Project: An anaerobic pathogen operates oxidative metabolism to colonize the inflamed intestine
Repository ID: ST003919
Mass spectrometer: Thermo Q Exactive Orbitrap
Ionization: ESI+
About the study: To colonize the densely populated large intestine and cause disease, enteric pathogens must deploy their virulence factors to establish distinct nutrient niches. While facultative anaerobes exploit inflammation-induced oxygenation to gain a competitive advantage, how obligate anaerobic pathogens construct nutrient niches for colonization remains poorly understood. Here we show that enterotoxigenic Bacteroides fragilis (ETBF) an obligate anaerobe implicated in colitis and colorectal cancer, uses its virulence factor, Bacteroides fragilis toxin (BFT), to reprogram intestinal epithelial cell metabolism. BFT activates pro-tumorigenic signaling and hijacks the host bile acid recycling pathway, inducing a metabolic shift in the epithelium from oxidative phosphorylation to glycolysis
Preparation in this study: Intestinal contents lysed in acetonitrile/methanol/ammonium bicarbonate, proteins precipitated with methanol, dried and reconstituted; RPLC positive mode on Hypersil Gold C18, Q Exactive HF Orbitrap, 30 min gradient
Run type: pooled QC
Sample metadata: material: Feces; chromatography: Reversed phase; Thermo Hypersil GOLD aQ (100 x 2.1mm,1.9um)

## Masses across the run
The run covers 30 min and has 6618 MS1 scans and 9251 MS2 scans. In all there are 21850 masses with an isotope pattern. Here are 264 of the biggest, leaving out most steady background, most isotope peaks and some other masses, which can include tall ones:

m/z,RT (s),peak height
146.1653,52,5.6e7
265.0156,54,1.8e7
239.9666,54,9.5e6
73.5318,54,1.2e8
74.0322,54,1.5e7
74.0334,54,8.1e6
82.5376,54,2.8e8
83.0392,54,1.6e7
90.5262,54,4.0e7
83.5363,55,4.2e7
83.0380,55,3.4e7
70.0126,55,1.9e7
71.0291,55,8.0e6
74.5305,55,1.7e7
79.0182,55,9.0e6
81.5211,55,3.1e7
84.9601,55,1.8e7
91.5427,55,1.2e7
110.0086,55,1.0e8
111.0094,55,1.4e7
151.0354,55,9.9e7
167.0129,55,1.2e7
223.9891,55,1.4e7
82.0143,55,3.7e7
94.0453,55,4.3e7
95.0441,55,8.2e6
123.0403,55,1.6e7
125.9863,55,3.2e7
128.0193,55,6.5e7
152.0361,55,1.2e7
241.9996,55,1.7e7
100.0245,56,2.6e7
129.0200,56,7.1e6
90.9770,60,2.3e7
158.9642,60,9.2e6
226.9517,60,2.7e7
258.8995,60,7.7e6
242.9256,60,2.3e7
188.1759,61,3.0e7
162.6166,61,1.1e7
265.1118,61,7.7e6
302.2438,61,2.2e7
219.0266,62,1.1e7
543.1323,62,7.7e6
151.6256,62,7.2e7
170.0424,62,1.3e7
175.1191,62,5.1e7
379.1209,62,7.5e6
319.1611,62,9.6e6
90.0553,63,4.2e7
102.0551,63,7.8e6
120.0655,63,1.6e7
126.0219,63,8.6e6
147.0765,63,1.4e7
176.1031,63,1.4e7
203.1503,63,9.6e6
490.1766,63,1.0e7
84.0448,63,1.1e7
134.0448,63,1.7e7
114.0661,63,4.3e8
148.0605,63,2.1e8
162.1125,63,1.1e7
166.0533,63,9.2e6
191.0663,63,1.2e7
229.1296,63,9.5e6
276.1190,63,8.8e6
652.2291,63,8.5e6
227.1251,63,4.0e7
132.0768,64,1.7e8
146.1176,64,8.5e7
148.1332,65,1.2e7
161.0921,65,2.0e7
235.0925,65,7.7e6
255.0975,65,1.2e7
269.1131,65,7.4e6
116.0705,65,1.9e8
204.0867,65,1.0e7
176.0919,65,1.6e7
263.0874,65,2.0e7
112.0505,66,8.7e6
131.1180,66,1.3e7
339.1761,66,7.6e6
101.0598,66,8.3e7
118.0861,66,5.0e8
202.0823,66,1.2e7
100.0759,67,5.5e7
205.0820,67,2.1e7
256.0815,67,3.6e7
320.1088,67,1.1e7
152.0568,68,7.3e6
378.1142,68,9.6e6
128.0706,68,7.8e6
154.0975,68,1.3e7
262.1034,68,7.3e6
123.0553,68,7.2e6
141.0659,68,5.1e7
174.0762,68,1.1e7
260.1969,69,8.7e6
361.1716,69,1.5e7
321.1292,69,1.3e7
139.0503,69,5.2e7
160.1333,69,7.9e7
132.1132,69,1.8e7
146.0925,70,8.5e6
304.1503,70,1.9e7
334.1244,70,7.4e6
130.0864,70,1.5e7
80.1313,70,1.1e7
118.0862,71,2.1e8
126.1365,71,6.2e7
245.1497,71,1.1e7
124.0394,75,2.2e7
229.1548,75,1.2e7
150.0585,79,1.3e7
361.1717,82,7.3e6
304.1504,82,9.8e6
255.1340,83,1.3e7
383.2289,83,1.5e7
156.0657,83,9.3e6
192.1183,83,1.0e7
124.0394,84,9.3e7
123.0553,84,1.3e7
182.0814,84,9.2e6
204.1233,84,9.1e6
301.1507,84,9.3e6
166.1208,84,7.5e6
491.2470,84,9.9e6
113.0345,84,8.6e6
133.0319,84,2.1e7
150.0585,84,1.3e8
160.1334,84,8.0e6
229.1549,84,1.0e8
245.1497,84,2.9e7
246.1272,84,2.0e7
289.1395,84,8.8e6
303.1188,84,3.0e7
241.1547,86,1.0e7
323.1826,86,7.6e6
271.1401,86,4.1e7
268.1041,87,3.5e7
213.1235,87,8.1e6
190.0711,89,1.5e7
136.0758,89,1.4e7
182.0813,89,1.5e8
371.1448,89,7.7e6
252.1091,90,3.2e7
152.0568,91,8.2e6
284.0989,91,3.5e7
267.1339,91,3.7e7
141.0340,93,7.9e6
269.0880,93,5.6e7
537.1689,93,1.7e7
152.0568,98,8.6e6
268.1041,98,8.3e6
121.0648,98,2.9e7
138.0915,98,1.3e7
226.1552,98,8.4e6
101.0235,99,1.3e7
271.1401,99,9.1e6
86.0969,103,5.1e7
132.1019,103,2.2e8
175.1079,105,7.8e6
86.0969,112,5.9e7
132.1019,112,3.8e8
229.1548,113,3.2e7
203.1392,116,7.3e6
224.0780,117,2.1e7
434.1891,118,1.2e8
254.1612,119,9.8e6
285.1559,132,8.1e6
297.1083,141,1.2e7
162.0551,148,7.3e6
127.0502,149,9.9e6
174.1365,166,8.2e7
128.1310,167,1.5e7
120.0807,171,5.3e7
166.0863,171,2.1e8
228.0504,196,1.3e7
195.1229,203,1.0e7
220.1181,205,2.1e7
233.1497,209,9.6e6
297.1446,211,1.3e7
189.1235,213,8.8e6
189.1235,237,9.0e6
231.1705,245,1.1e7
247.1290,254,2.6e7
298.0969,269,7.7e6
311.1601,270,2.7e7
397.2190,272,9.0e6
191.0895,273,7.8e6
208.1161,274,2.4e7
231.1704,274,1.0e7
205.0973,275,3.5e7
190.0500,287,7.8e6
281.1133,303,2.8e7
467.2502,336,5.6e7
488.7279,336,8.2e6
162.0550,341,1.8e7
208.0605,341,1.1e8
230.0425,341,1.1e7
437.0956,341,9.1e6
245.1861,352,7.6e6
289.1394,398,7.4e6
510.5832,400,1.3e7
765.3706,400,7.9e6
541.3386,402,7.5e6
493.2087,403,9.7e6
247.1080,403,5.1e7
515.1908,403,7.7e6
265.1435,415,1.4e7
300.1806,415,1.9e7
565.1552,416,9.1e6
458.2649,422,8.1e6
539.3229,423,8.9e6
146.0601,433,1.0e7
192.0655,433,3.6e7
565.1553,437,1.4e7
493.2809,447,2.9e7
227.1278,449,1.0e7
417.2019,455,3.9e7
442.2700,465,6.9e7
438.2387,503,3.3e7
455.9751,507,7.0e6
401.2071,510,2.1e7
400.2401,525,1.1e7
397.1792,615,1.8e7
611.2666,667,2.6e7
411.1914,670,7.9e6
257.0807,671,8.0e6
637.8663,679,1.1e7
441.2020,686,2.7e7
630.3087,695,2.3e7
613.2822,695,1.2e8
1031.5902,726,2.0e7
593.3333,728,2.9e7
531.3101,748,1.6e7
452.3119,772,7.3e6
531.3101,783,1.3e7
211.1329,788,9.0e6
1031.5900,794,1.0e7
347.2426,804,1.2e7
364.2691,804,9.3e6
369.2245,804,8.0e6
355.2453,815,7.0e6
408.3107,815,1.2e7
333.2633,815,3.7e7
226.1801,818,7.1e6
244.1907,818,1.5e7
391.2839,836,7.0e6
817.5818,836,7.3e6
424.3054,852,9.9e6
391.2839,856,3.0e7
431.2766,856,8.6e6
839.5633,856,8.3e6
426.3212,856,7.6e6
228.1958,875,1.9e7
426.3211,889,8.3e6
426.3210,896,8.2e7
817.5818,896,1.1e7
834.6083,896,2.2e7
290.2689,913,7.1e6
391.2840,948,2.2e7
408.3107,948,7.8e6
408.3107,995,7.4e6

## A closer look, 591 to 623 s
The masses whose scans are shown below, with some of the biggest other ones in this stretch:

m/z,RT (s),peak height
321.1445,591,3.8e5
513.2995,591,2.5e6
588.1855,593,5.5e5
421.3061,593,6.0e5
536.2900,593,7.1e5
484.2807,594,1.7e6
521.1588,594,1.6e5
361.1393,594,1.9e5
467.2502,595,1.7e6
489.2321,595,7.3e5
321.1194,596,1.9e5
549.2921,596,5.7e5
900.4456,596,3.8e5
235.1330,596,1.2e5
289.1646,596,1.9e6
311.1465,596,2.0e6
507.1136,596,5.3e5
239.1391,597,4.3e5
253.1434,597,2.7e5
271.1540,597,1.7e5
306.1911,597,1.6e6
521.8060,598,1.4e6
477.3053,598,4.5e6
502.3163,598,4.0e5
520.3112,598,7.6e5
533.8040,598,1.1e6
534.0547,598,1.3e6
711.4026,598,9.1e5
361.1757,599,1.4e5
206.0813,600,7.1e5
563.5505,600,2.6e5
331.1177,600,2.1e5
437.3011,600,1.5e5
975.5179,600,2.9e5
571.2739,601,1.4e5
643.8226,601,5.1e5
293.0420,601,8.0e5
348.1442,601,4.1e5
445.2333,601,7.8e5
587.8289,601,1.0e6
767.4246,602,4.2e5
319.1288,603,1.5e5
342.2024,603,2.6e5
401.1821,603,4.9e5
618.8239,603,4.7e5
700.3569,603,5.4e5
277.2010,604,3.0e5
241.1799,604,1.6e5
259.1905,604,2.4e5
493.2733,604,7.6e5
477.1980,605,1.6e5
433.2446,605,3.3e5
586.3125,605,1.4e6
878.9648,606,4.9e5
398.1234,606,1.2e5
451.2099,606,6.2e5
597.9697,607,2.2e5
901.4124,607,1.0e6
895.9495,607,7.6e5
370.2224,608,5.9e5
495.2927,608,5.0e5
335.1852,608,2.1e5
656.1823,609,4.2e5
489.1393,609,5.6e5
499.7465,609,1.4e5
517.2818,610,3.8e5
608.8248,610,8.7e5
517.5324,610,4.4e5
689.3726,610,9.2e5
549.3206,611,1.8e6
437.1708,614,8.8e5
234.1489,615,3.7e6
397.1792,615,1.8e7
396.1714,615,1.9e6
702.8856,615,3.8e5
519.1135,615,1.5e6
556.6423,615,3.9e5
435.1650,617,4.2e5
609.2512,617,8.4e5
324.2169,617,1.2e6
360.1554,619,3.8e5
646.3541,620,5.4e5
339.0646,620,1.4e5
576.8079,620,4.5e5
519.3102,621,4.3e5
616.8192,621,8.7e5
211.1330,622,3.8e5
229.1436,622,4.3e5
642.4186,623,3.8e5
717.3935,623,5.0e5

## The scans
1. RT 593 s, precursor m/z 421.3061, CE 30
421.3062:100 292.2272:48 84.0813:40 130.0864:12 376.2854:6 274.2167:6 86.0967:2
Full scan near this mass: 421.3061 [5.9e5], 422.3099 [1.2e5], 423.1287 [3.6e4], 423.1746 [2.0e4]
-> Ion formula probably C24H41N2O4+. (p = 0.73).
Annotated peaks:
84.0813 = C5H10N+
86.0967 = C5H12N+
130.0864 = C6H12NO2+
274.2167 = C18H28NO+
292.2272 = C18H30NO2+
376.2854 = C23H38NO3+ (loss of CH3NO)
421.3062 = C24H41N2O4+ precursor

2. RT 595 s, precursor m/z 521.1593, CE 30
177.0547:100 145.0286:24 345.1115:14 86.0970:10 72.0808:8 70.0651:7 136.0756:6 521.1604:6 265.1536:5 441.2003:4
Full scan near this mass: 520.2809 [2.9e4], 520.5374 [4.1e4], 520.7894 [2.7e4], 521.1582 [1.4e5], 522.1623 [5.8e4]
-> Likely formula C24H28N2O9S ([M+H]+, ion C24H29N2O9S+). (p = 0.95). Likely class: Cinnamic acids and derivatives.
Ranked candidates for C24H28N2O9S [M+H]+:
COc1cc(C=CC(=O)NCCCCNC(=O)C=Cc2ccc(OS(=O)(=O)O)c(OC)c2)ccc1O (in silico), p=0.14
not listed, p=0.86
Annotated peaks:
70.0651 = C4H8N+
72.0808 = C4H10N+
86.0970 = C5H12N+
136.0756 = C8H10NO+
145.0286 = C9H5O2+
177.0547 = C10H9O3+
521.1604 = C24H29N2O9S+ precursor

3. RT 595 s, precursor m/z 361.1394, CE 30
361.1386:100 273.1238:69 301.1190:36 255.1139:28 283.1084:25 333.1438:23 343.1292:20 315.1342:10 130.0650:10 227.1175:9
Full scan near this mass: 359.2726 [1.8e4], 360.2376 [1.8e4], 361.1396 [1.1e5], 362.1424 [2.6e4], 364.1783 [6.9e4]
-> Likely formula C18H20N2O6 ([M+H]+, ion C18H21N2O6+). (p = 0.94).
Ranked candidates for C18H20N2O6 [M+H]+:
CC1=C(CCC(=O)O)C(=Cc2[nH]c(C=O)c(C)c2CCC(=O)O)NC1=O (in silico), p=0.09
Cc1c(-c2[nH]c(C=O)c(CCC(=O)O)c2C)[nH]c(C=O)c1CCC(=O)O (in silico), p=0.03
Cc1c(C=O)[nH]c(-c2[nH]c(C=O)c(C)c2CCC(=O)O)c1CCC(=O)O (in silico), p=0.03
not listed, p=0.85
Annotated peaks:
130.0650 = C9H8N+
227.1175 = C14H15N2O+
255.1139 = C15H15N2O2+
273.1238 = C15H17N2O3+ (loss of C3H4O3)
283.1084 = C16H15N2O3+ (loss of C2H6O3)
301.1190 = C16H17N2O4+ (loss of C2H4O2)
315.1342 = C17H19N2O4+ (loss of CH2O2)
333.1438 = C17H21N2O5+ (loss of CO)
343.1292 = C18H19N2O5+ (loss of H2O)
361.1386 = C18H21N2O6+ precursor

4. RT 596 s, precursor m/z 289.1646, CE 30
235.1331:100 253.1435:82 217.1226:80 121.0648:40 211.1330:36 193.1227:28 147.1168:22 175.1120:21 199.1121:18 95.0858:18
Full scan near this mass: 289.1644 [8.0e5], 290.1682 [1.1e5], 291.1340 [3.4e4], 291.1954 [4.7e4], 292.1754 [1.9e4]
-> Likely formula C14H24O6 ([M+H]+, ion C14H25O6+). (p = 0.99).
Ranked candidates for C14H24O6 [M+H]+:
3,10-dihydroxy-4,9-dimethyldodec-6-enedioic acid, CC(CC=CCC(C)C(O)CC(=O)O)C(O)CC(=O)O, p=0.30
not listed, p=0.70
Annotated peaks:
95.0858 = C7H11+
121.0648 = C8H9O+
147.1168 = C11H15+
175.1120 = C12H15O+
193.1227 = C12H17O2+
199.1121 = C14H15O+
211.1330 = C12H19O3+ (loss of C2H6O3)
217.1226 = C14H17O2+
235.1331 = C14H19O3+ (loss of 3 H2O)
253.1435 = C14H21O4+ (loss of 2 H2O)

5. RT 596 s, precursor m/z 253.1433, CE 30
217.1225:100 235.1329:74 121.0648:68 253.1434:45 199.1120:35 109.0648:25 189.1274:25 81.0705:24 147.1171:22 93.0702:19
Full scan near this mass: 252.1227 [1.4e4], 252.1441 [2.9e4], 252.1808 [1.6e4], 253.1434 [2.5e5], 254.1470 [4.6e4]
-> Appears at about the same time as scan 4, and the two masses fit one molecule, C14H24O6, as [M+H]+ there and [M+H-2H2O]+ here. The ion is then C14H21O4+.
Annotated peaks:
81.0705 = C6H9+
93.0702 = C7H9+
109.0648 = C7H9O+
121.0648 = C8H9O+
147.1171 = C11H15+
189.1274 = C13H17O+ (loss of CH2O2 + H2O)
199.1120 = C14H15O+ (loss of 3 H2O)
217.1225 = C14H17O2+ (loss of 2 H2O)
235.1329 = C14H19O3+ (loss of H2O)
253.1434 = C14H21O4+ precursor

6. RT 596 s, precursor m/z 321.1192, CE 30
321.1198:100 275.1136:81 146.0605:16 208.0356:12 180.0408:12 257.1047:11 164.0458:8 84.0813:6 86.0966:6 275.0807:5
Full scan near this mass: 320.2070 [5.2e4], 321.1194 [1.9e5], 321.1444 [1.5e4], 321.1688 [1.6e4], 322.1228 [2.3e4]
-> Likely formula C14H16N4O5 ([M+H]+, ion C14H17N4O5+). (p = 0.87). Likely class: Carboxylic acids and derivatives.
Annotated peaks:
84.0813 = C5H10N+
86.0966 = C5H12N+
146.0605 = C9H8NO+
164.0458 = C7H6N3O2+
180.0408 = C7H6N3O3+
208.0356 = C8H6N3O4+
275.1136 = C13H15N4O3+ (loss of CH2O2)
321.1198 = C14H17N4O5+ precursor

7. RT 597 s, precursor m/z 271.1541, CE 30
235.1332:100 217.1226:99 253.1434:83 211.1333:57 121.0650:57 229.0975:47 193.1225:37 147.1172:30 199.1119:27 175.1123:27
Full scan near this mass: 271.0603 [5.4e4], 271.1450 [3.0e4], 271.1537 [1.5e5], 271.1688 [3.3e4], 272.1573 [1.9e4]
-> Appears at about the same time as scan 4, and the two masses fit one molecule, C14H24O6, as [M+H]+ there and [M+H-H2O]+ here. That would make the ion C14H23O5+.
Annotated peaks:
121.0650 = C8H9O+
147.1172 = C11H15+
175.1123 = C12H15O+
193.1225 = C12H17O2+ (loss of C2H6O3)
199.1119 = C14H15O+
211.1333 = C12H19O3+ (loss of C2H4O2)
217.1226 = C14H17O2+ (loss of 3 H2O)
235.1332 = C14H19O3+ (loss of 2 H2O)
253.1434 = C14H21O4+ (loss of H2O)

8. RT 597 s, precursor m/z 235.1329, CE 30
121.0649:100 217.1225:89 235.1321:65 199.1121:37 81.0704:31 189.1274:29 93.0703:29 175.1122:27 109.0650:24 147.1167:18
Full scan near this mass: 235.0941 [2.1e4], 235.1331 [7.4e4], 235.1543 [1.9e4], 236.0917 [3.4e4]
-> Appears at about the same time as scan 4, which has this ion among its fragments, so it may be a piece broken off in the ion source. From this scan alone: Composition C14H19O3+; not identified further. (p = 1.00).
Annotated peaks:
81.0704 = C6H9+
93.0703 = C7H9+
109.0650 = C7H9O+
121.0649 = C8H9O+
147.1167 = C11H15+ (loss of C3H4O3)
175.1122 = C12H15O+ (loss of C2H4O2)
189.1274 = C13H17O+ (loss of CH2O2)
199.1121 = C14H15O+ (loss of 2 H2O)
217.1225 = C14H17O2+ (loss of H2O)
235.1321 = C14H19O3+ precursor

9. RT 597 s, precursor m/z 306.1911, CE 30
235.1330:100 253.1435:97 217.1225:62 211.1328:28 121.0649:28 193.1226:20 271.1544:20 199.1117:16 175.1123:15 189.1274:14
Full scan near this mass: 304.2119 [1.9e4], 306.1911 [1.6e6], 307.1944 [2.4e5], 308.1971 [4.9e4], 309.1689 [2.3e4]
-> Comes out with scan 4, and the two masses fit one molecule, C14H24O6, as [M+H]+ there and [M+NH4]+ here. So this ion is probably C14H28NO6+.
Ranked candidates for C14H24O6 [M+NH4]+:
3,10-dihydroxy-4,9-dimethyldodec-6-enedioic acid, CC(CC=CCC(C)C(O)CC(=O)O)C(O)CC(=O)O, p=0.29
not listed, p=0.71
Annotated peaks:
121.0649 = C8H9O+
175.1123 = C12H15O+
189.1274 = C13H17O+
193.1226 = C12H17O2+
211.1328 = C12H19O3+
217.1225 = C14H17O2+
235.1330 = C14H19O3+
253.1435 = C14H21O4+ (loss of 2 H2O + NH3)
271.1544 = C14H23O5+ (loss of H2O + NH3)

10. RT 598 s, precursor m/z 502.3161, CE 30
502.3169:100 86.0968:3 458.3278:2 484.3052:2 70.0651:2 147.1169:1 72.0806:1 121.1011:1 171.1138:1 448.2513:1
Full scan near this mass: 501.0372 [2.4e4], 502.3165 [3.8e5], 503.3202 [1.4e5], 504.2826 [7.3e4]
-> Composition C29H44NO6+; not identified further. (p = 0.93).
Annotated peaks:
70.0651 = C4H8N+
72.0806 = C4H10N+
86.0968 = C5H12N+
121.1011 = C9H13+
147.1169 = C11H15+
458.3278 = C28H44NO4+ (loss of CO2)
484.3052 = C29H42NO5+ (loss of H2O)
502.3169 = C29H44NO6+ precursor

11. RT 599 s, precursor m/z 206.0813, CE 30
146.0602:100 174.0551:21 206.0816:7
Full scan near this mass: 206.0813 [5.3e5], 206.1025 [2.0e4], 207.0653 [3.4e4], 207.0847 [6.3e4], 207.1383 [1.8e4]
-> Composition C11H12NO3+; not identified further. (p = 0.98).
Ranked candidates for C11H11NO3 [M+H]+:
Methyl oxindole-3-acetate, COC(=O)CC1C(=O)Nc2ccccc21, p=0.26
not listed, p=0.74
Annotated peaks:
146.0602 = C9H8NO+ (loss of C2H4O2)
174.0551 = C10H8NO2+ (loss of CH4O)
206.0816 = C11H12NO3+ precursor

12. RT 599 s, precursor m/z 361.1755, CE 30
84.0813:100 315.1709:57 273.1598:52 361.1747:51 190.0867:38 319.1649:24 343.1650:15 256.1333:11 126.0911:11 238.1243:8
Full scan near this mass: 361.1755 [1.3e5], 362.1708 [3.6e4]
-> Likely formula C19H24N2O5 ([M+H]+, ion C19H25N2O5+). (p = 0.94).
Annotated peaks:
84.0813 = C5H10N+
126.0911 = C7H12NO+
190.0867 = C11H12NO2+
256.1333 = C16H18NO2+
273.1598 = C16H21N2O2+ (loss of C3H4O3)
315.1709 = C18H23N2O3+ (loss of CH2O2)
319.1649 = C17H23N2O4+ (loss of C2H2O)
343.1650 = C19H23N2O4+ (loss of H2O)
361.1747 = C19H25N2O5+ precursor

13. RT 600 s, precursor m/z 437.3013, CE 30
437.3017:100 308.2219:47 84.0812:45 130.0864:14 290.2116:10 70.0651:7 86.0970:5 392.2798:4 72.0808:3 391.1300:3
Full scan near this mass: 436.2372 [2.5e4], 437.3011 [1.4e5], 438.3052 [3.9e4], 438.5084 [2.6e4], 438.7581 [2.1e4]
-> Precursor ion composition C24H41N2O5+; no structure assigned.
Annotated peaks:
70.0651 = C4H8N+
72.0808 = C4H10N+
84.0812 = C5H10N+
86.0970 = C5H12N+
130.0864 = C6H12NO2+
290.2116 = C18H28NO2+
308.2219 = C18H30NO3+
392.2798 = C23H38NO4+ (loss of CH3NO)
437.3017 = C24H41N2O5+ precursor

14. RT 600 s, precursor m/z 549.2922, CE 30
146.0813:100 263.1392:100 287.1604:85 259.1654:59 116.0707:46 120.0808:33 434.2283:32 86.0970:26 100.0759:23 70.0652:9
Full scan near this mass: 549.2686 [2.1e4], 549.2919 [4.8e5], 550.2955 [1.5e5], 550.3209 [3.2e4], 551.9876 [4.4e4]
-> Likely formula C27H40N4O8 ([M+H]+, ion C27H41N4O8+). (p = 0.97). Likely class: Carboxylic acids and derivatives.
Annotated peaks:
70.0652 = C4H8N+
86.0970 = C5H12N+
100.0759 = C5H10NO+
116.0707 = C5H10NO2+
120.0808 = C8H10N+
146.0813 = C6H12NO3+
259.1654 = C12H23N2O4+
263.1392 = C14H19N2O3+
287.1604 = C13H23N2O5+
434.2283 = C22H32N3O6+

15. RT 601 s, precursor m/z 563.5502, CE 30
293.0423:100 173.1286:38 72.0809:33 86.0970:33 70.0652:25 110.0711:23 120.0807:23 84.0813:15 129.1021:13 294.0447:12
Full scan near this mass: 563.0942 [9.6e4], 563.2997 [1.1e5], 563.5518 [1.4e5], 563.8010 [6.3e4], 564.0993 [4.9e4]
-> Fragments with one fitting formula: 173.1286 C8H17N2O2+, 129.1021 C6H13N2O+, 120.0807 C8H10N+, 110.0711 C5H8N3+, 86.0970 C5H12N+, 84.0813 C5H10N+, 72.0809 C4H10N+, 70.0652 C4H8N+. Possible markers: 120.0807 (phenylalanine immonium), 110.0711 (histidine immonium), 86.0970 (leucine or isoleucine immonium). The spectrum may be mixed.

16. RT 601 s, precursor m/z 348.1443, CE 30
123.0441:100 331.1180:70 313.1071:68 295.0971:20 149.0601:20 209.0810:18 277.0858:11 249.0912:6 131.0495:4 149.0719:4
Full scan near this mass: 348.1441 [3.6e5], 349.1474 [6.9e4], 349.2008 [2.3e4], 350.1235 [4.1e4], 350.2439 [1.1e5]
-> Likely formula C18H18O6 ([M+NH4]+, ion C18H22NO6+). (p = 0.99). Likely class: Furanoid lignans.
Ranked candidates for C18H18O6 [M+NH4]+:
3,4-bis[(3,4-dihydroxyphenyl)methyl]oxolan-2-one, O=C1OCC(Cc2ccc(O)c(O)c2)C1Cc1ccc(O)c(O)c1, p=0.48
4,4-bis[(3,4-dihydroxyphenyl)methyl]oxolan-2-one, O=C1CC(Cc2ccc(O)c(O)c2)(Cc2ccc(O)c(O)c2)CO1, p=0.05
not listed, p=0.47
Annotated peaks:
123.0441 = C7H7O2+
149.0601 = C9H9O2+
209.0810 = C11H13O4+
249.0912 = C17H13O2+
277.0858 = C18H13O3+
295.0971 = C18H15O4+ (loss of 2 H2O + NH3)
313.1071 = C18H17O5+ (loss of H2O + NH3)
331.1180 = C18H19O6+ (loss of NH3)

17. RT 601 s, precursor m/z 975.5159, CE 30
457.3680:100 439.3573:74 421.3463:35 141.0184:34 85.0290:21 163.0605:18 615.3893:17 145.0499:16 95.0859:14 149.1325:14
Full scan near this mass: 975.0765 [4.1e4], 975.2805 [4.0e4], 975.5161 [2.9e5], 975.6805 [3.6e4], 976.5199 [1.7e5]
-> Likely formula C48H78O20 ([M+H]+, ion C48H79O20+). (p = 0.93).
Annotated peaks:
85.0290 = C4H5O2+
95.0859 = C7H11+
141.0184 = C6H5O4+
145.0499 = C6H9O4+
149.1325 = C11H17+
163.0605 = C6H11O5+
421.3463 = C30H45O+
439.3573 = C30H47O2+
457.3680 = C30H49O3+
615.3893 = C36H55O8+

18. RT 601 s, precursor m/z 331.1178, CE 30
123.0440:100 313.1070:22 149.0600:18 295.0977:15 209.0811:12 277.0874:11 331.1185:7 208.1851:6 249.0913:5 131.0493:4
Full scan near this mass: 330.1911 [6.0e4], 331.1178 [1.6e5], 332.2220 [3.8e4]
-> Appears at about the same time as scan 16, and the two masses fit one molecule, C18H18O6, as [M+NH4]+ there and [M+H]+ here. The ion is then C18H19O6+.
Annotated peaks:
123.0440 = C7H7O2+
131.0493 = C9H7O+
149.0600 = C9H9O2+
209.0811 = C11H13O4+
249.0913 = C17H13O2+
295.0977 = C18H15O4+ (loss of 2 H2O)
313.1070 = C18H17O5+ (loss of H2O)
331.1185 = C18H19O6+ precursor

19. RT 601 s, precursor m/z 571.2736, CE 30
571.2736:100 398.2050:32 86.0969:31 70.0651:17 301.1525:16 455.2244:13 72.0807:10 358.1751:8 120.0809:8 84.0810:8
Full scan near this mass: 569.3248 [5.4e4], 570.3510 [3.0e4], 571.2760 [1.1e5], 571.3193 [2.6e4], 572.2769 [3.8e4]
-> Likely formula C27H40N4O8 ([M+Na]+, ion C27H40N4NaO8+). (p = 0.91). Likely class: Carboxylic acids and derivatives. This ion alone may not settle the call.
Annotated peaks:
70.0651 = C4H8N+
72.0807 = C4H10N+
84.0810 = C5H10N+
86.0969 = C5H12N+
120.0809 = C8H10N+
301.1525 = C15H22N2NaO3+
398.2050 = C20H29N3NaO4+
455.2244 = C19H34N3NaO8+•
571.2736 = C27H40N4NaO8+ precursor

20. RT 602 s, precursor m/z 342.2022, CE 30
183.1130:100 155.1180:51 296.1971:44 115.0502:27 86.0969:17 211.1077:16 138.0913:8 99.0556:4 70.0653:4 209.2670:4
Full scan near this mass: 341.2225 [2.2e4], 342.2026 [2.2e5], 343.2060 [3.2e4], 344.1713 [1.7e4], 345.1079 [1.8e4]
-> Composition C16H28N3O5+; not identified further. (p = 0.94).
Annotated peaks:
86.0969 = C5H12N+
99.0556 = C4H7N2O+
115.0502 = C4H7N2O2+
138.0913 = C8H12NO+
155.1180 = C8H15N2O+
183.1130 = C9H15N2O2+
211.1077 = C10H15N2O3+
296.1971 = C15H26N3O3+ (loss of CH2O2)

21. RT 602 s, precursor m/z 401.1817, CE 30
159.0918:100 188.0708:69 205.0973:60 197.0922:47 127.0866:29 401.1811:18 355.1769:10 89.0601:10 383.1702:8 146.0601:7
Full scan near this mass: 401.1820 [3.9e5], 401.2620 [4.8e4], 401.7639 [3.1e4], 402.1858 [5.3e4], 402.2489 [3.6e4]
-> Likely formula C20H24N4O5 ([M+H]+, ion C20H25N4O5+). (p = 0.93).
Ranked candidates for C20H24N4O5 [M+H]+:
CC(C)C1N=C(O)C(CC(=O)NC(Cc2c[nH]c3ccccc23)C(=O)O)N=C1O (in silico), p=0.06
CC=C(NC(=O)C(C)NC(C)=O)C(=O)NC(Cc1c[nH]c2ccccc12)C(=O)O (in silico), p=0.04
not listed, p=0.90
Annotated peaks:
127.0866 = C6H11N2O+
146.0601 = C9H8NO+
159.0918 = C10H11N2+
188.0708 = C11H10NO2+
197.0922 = C9H13N2O3+
205.0973 = C11H13N2O2+
355.1769 = C19H23N4O3+ (loss of CH2O2)
401.1811 = C20H25N4O5+ precursor

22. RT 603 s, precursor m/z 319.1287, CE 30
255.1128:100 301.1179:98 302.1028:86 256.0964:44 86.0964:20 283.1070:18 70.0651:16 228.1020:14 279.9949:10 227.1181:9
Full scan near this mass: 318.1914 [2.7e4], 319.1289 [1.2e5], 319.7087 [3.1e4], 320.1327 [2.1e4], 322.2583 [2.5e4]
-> Likely formula C16H18N2O5 ([M+H]+, ion C16H19N2O5+). (p = 0.86).
Ranked candidates for C16H18N2O5 [M+H]+:
C=CC1=C(C)C(=O)NC1=CC1(O)NC(=O)C(CCC(=O)O)=C1C, p=0.16
C=CC1=C(C)C(=O)NC1(O)C=C1NC(=O)C(CCC(=O)O)=C1C, p=0.15
C=CC1=C(C)C(O)(C=C2NC(=O)C(CCC(=O)O)=C2C)NC1=O, p=0.12
C=CC1=C(C)C(=CC2(O)NC(=O)C(CCC(=O)O)=C2C)NC1=O, p=0.12
not listed, p=0.45
Annotated peaks:
70.0651 = C4H8N+
86.0964 = C5H12N+
227.1181 = C14H15N2O+ (loss of C2H4O4)
228.1020 = C14H14NO2+ (loss of C2H5NO3)
255.1128 = C15H15N2O2+ (loss of CH2O2 + H2O)
256.0964 = C15H14NO3+ (loss of CH5NO2)
283.1070 = C16H15N2O3+ (loss of 2 H2O)
301.1179 = C16H17N2O4+ (loss of H2O)
302.1028 = C16H16NO5+ (loss of NH3)

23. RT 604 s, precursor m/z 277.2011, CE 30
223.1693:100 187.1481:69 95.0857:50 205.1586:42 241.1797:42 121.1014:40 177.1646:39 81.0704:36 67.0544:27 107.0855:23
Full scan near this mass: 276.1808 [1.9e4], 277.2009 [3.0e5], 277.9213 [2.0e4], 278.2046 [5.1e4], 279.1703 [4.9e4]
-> Likely formula C14H28O5 ([M+H]+, ion C14H29O5+). (p = 0.99).
Annotated peaks:
67.0544 = C5H7+
81.0704 = C6H9+
95.0857 = C7H11+
107.0855 = C8H11+
121.1014 = C9H13+
177.1646 = C13H21+
187.1481 = C14H19+
205.1586 = C14H21O+
223.1693 = C14H23O2+ (loss of 3 H2O)
241.1797 = C14H25O3+ (loss of 2 H2O)

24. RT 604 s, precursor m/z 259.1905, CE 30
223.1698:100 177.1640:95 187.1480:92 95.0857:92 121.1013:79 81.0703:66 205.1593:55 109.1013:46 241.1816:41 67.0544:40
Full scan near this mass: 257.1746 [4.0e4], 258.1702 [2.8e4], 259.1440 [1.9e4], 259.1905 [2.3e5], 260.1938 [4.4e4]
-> Likely formula C14H26O4 ([M+H]+, ion C14H27O4+). (p = 0.88).
Annotated peaks:
67.0544 = C5H7+
81.0703 = C6H9+
95.0857 = C7H11+
109.1013 = C8H13+
121.1013 = C9H13+
177.1640 = C13H21+
187.1480 = C14H19+
205.1593 = C14H21O+ (loss of 3 H2O)
223.1698 = C14H23O2+ (loss of 2 H2O)

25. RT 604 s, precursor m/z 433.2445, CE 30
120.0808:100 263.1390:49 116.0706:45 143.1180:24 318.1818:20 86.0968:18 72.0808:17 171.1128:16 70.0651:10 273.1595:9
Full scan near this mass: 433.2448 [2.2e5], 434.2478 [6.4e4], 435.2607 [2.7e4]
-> Likely formula C22H32N4O5 ([M+H]+, ion C22H33N4O5+). (p = 0.97).
Ranked candidates for C22H32N4O5 [M+H]+:
CC(N)C(=O)NC(C(=O)NC(Cc1ccccc1)C(=O)N1CCCC1C(=O)O)C(C)C (in silico), p=0.14
not listed, p=0.86
Annotated peaks:
70.0651 = C4H8N+
72.0808 = C4H10N+
86.0968 = C5H12N+
116.0706 = C5H10NO2+
120.0808 = C8H10N+
143.1180 = C7H15N2O+
171.1128 = C8H15N2O2+
263.1390 = C14H19N2O3+
273.1595 = C16H21N2O2+
318.1818 = C17H24N3O3+

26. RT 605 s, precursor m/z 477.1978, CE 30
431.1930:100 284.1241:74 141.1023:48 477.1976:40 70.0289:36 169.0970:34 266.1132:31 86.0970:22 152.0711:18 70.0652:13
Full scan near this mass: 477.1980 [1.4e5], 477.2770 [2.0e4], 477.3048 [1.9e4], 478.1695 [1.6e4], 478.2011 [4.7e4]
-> Likely formula C22H28N4O8 ([M+H]+, ion C22H29N4O8+). (p = 0.92).
Annotated peaks:
70.0289 = C3H4NO+
70.0652 = C4H8N+
86.0970 = C5H12N+
141.1023 = C7H13N2O+
152.0711 = C8H10NO2+
169.0970 = C8H13N2O2+
266.1132 = C12H16N3O4+
284.1241 = C12H18N3O5+
431.1930 = C21H27N4O6+ (loss of CH2O2)
477.1976 = C22H29N4O8+ precursor

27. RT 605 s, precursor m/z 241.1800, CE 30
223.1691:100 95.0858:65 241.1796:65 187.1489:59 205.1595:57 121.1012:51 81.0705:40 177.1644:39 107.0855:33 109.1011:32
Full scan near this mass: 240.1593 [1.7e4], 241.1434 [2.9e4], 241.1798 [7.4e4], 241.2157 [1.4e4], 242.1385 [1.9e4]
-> Appears at about the same time as scan 23, and together they fit one molecule, C14H28O5, as [M+H]+ there and [M+H-2H2O]+ here. The ion is then C14H25O3+.
Annotated peaks:
81.0705 = C6H9+
95.0858 = C7H11+
107.0855 = C8H11+
109.1011 = C8H13+
121.1012 = C9H13+
177.1644 = C13H21+ (loss of CH2O2 + H2O)
187.1489 = C14H19+ (loss of 3 H2O)
205.1595 = C14H21O+ (loss of 2 H2O)
223.1691 = C14H23O2+ (loss of H2O)
241.1796 = C14H25O3+ precursor

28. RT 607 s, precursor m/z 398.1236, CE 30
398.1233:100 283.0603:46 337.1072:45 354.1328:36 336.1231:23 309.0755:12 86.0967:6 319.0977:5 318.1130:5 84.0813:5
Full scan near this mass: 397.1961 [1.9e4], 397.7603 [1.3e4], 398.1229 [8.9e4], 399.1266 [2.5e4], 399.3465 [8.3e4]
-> Likely formula C21H19NO7 ([M+H]+, ion C21H20NO7+). (p = 0.90).
Ranked candidates for C21H19NO7 [M+H]+:
O=C(O)N1CCCCC1c1c(O)cc2oc(-c3ccc(O)cc3)cc(=O)c2c1O (in silico), p=0.11
not listed, p=0.89
Annotated peaks:
84.0813 = C5H10N+
86.0967 = C5H12N+
283.0603 = C16H11O5+
309.0755 = C18H13O5+ (loss of C3H7NO2)
318.1130 = C20H16NO3+ (loss of CH4O4)
319.0977 = C20H15O4+ (loss of CH5NO3)
336.1231 = C20H18NO4+ (loss of CH2O3)
337.1072 = C20H17O5+ (loss of CH3NO2)
354.1328 = C20H20NO5+ (loss of CO2)
398.1233 = C21H20NO7+ precursor

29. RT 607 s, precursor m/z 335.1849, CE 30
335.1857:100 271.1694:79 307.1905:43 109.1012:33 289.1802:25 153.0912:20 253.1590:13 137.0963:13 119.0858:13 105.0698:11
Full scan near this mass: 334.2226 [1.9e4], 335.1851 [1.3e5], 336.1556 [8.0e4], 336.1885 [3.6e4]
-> Composition C19H27O5+; not identified further. (p = 0.98).
Annotated peaks:
105.0698 = C8H9+
109.1012 = C8H13+
119.0858 = C9H11+
137.0963 = C9H13O+
153.0912 = C9H13O2+
253.1590 = C18H21O+
271.1694 = C18H23O2+ (loss of CH2O2 + H2O)
289.1802 = C18H25O3+ (loss of CH2O2)
307.1905 = C18H27O4+ (loss of CO)
335.1857 = C19H27O5+ precursor

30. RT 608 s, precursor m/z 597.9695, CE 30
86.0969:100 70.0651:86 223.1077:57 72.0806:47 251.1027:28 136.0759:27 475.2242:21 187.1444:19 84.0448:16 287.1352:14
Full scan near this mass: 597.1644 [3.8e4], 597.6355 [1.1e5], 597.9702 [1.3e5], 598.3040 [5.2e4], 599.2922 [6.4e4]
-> Fragments with one fitting formula: 136.0759 C8H10NO+, 86.0969 C5H12N+, 84.0448 C4H6NO+, 72.0806 C4H10N+, 70.0651 C4H8N+. Possible markers: 136.0759 (tyrosine immonium), 86.0969 (leucine or isoleucine immonium), 84.0448 (glutamate or glutamine fragment). The spectrum may be mixed.

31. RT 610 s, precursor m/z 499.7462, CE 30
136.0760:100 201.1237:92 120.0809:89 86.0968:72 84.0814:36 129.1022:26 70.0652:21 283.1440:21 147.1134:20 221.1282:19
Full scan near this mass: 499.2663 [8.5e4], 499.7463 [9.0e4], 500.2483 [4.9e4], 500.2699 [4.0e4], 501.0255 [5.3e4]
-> Fragments with one fitting formula: 147.1134 C6H15N2O2+, 136.0760 C8H10NO+, 129.1022 C6H13N2O+, 120.0809 C8H10N+, 86.0968 C5H12N+, 70.0652 C4H8N+. Possible markers: 136.0760 (tyrosine immonium), 120.0809 (phenylalanine immonium), 86.0968 (leucine or isoleucine immonium). The spectrum may be mixed.

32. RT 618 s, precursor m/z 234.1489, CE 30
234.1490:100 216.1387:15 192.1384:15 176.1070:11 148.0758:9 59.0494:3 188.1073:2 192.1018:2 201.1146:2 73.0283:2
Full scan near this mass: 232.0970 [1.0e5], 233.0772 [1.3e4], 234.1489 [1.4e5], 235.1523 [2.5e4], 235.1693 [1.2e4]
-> Composition C14H20NO2+; not identified further. (p = 0.97).
Annotated peaks:
59.0494 = C3H7O+
73.0283 = C3H5O2+
148.0758 = C9H10NO+ (loss of C5H10O)
176.1070 = C11H14NO+ (loss of C3H6O)
188.1073 = C12H14NO+ (loss of C2H6O)
192.1018 = C11H14NO2+ (loss of C3H6)
192.1384 = C12H18NO+ (loss of C2H2O)
201.1146 = C13H15NO+•
216.1387 = C14H18NO+ (loss of H2O)
234.1490 = C14H20NO2+ precursor

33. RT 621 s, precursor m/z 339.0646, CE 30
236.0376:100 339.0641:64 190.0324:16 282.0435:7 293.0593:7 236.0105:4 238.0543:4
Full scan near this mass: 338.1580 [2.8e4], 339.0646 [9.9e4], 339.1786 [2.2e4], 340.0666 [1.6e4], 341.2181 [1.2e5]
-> Likely formula C14H14N2O6S ([M+H]+, ion C14H15N2O6S+). (p = 0.97).
Annotated peaks:
190.0324 = C10H8NOS+
236.0376 = C11H10NO3S+
282.0435 = C12H12NO5S+ (loss of C2H3NO)
293.0593 = C13H13N2O4S+ (loss of CH2O2)
339.0641 = C14H15N2O6S+ precursor

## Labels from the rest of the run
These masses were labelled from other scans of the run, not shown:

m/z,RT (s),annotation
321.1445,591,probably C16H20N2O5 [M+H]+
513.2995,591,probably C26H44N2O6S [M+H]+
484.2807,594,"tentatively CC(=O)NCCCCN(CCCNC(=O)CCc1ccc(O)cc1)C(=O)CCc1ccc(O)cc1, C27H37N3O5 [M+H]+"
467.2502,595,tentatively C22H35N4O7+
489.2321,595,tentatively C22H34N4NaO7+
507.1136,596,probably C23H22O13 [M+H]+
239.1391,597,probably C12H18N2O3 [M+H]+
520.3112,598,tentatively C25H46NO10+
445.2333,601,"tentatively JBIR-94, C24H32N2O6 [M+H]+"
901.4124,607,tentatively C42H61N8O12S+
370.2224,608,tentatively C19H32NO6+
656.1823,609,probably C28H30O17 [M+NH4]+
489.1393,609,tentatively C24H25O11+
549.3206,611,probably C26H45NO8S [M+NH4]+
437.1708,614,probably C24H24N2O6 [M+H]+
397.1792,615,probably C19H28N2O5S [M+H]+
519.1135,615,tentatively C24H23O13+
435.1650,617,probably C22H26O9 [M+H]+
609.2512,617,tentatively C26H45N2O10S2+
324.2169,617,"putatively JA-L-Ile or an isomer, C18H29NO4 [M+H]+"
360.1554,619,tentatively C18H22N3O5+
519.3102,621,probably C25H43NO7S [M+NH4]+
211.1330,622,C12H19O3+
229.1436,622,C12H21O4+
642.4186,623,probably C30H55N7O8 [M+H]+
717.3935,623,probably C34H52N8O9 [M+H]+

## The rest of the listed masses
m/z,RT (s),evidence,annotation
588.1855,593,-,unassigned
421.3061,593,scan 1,tentatively C24H41N2O4+
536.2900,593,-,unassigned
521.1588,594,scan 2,probably C24H28N2O9S [M+H]+
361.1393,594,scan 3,probably C18H20N2O6 [M+H]+
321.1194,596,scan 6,probably C14H16N4O5 [M+H]+
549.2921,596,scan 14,probably C27H40N4O8 [M+H]+
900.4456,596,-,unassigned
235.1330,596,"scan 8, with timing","C14H19O3+, probably an in-source fragment of the molecule that gives 289.1646 (C14H24O6)"
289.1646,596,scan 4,probably C14H24O6 [M+H]+
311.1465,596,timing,probably [M+Na]+ of the molecule that gives 289.1646 (C14H24O6)
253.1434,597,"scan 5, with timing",probably [M+H-2H2O]+ of the molecule that gives 289.1646 (C14H24O6)
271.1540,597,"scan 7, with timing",probably [M+H-H2O]+ of the molecule that gives 289.1646 (C14H24O6)
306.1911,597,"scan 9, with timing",probably [M+NH4]+ of the molecule that gives 289.1646 (C14H24O6)
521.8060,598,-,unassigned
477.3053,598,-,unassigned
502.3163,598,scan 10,C29H44NO6+
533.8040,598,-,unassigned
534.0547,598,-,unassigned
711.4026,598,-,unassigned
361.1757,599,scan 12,probably C19H24N2O5 [M+H]+
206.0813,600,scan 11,C11H12NO3+
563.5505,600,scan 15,unassigned
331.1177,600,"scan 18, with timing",probably [M+H]+ of the molecule that gives 348.1442 (C18H18O6)
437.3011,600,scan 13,C24H41N2O5+
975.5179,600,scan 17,probably C48H78O20 [M+H]+
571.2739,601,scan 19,probably C27H40N4O8 [M+Na]+
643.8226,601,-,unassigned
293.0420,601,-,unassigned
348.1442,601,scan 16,probably C18H18O6 [M+NH4]+
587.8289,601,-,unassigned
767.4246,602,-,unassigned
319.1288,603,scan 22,probably C16H18N2O5 [M+H]+
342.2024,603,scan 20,C16H28N3O5+
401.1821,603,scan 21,probably C20H24N4O5 [M+H]+
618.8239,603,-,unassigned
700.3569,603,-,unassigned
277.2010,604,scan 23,probably C14H28O5 [M+H]+
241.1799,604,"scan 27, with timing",probably [M+H-2H2O]+ of the molecule that gives 277.2010 (C14H28O5)
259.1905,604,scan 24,probably C14H26O4 [M+H]+
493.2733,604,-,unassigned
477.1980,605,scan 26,probably C22H28N4O8 [M+H]+
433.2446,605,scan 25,probably C22H32N4O5 [M+H]+
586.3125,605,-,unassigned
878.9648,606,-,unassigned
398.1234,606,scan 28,probably C21H19NO7 [M+H]+
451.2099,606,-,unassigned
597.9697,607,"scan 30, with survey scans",probably an isotope peak of 597.6353
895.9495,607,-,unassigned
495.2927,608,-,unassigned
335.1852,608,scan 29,C19H27O5+
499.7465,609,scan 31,unassigned
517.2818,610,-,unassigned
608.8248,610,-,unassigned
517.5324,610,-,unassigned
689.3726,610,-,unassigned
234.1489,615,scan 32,C14H20NO2+
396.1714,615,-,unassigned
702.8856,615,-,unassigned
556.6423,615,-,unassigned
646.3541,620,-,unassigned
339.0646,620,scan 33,probably C14H14N2O6S [M+H]+
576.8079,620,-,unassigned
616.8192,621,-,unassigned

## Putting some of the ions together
- At 596 s, 6 masses probably come from one molecule, C14H24O6: 289.1646 [M+H]+, 311.1465 [M+Na]+, 306.1911 [M+NH4]+, 271.1540 [M+H-H2O]+, 253.1434 [M+H-2H2O]+ and 235.1330 fragment.
- At 601 s, 2 masses probably come from one molecule, C18H18O6: 348.1442 [M+NH4]+ and 331.1177 [M+H]+.
- At 604 s, 2 masses probably come from one molecule, C14H28O5: 277.2010 [M+H]+ and 241.1799 [M+H-2H2O]+.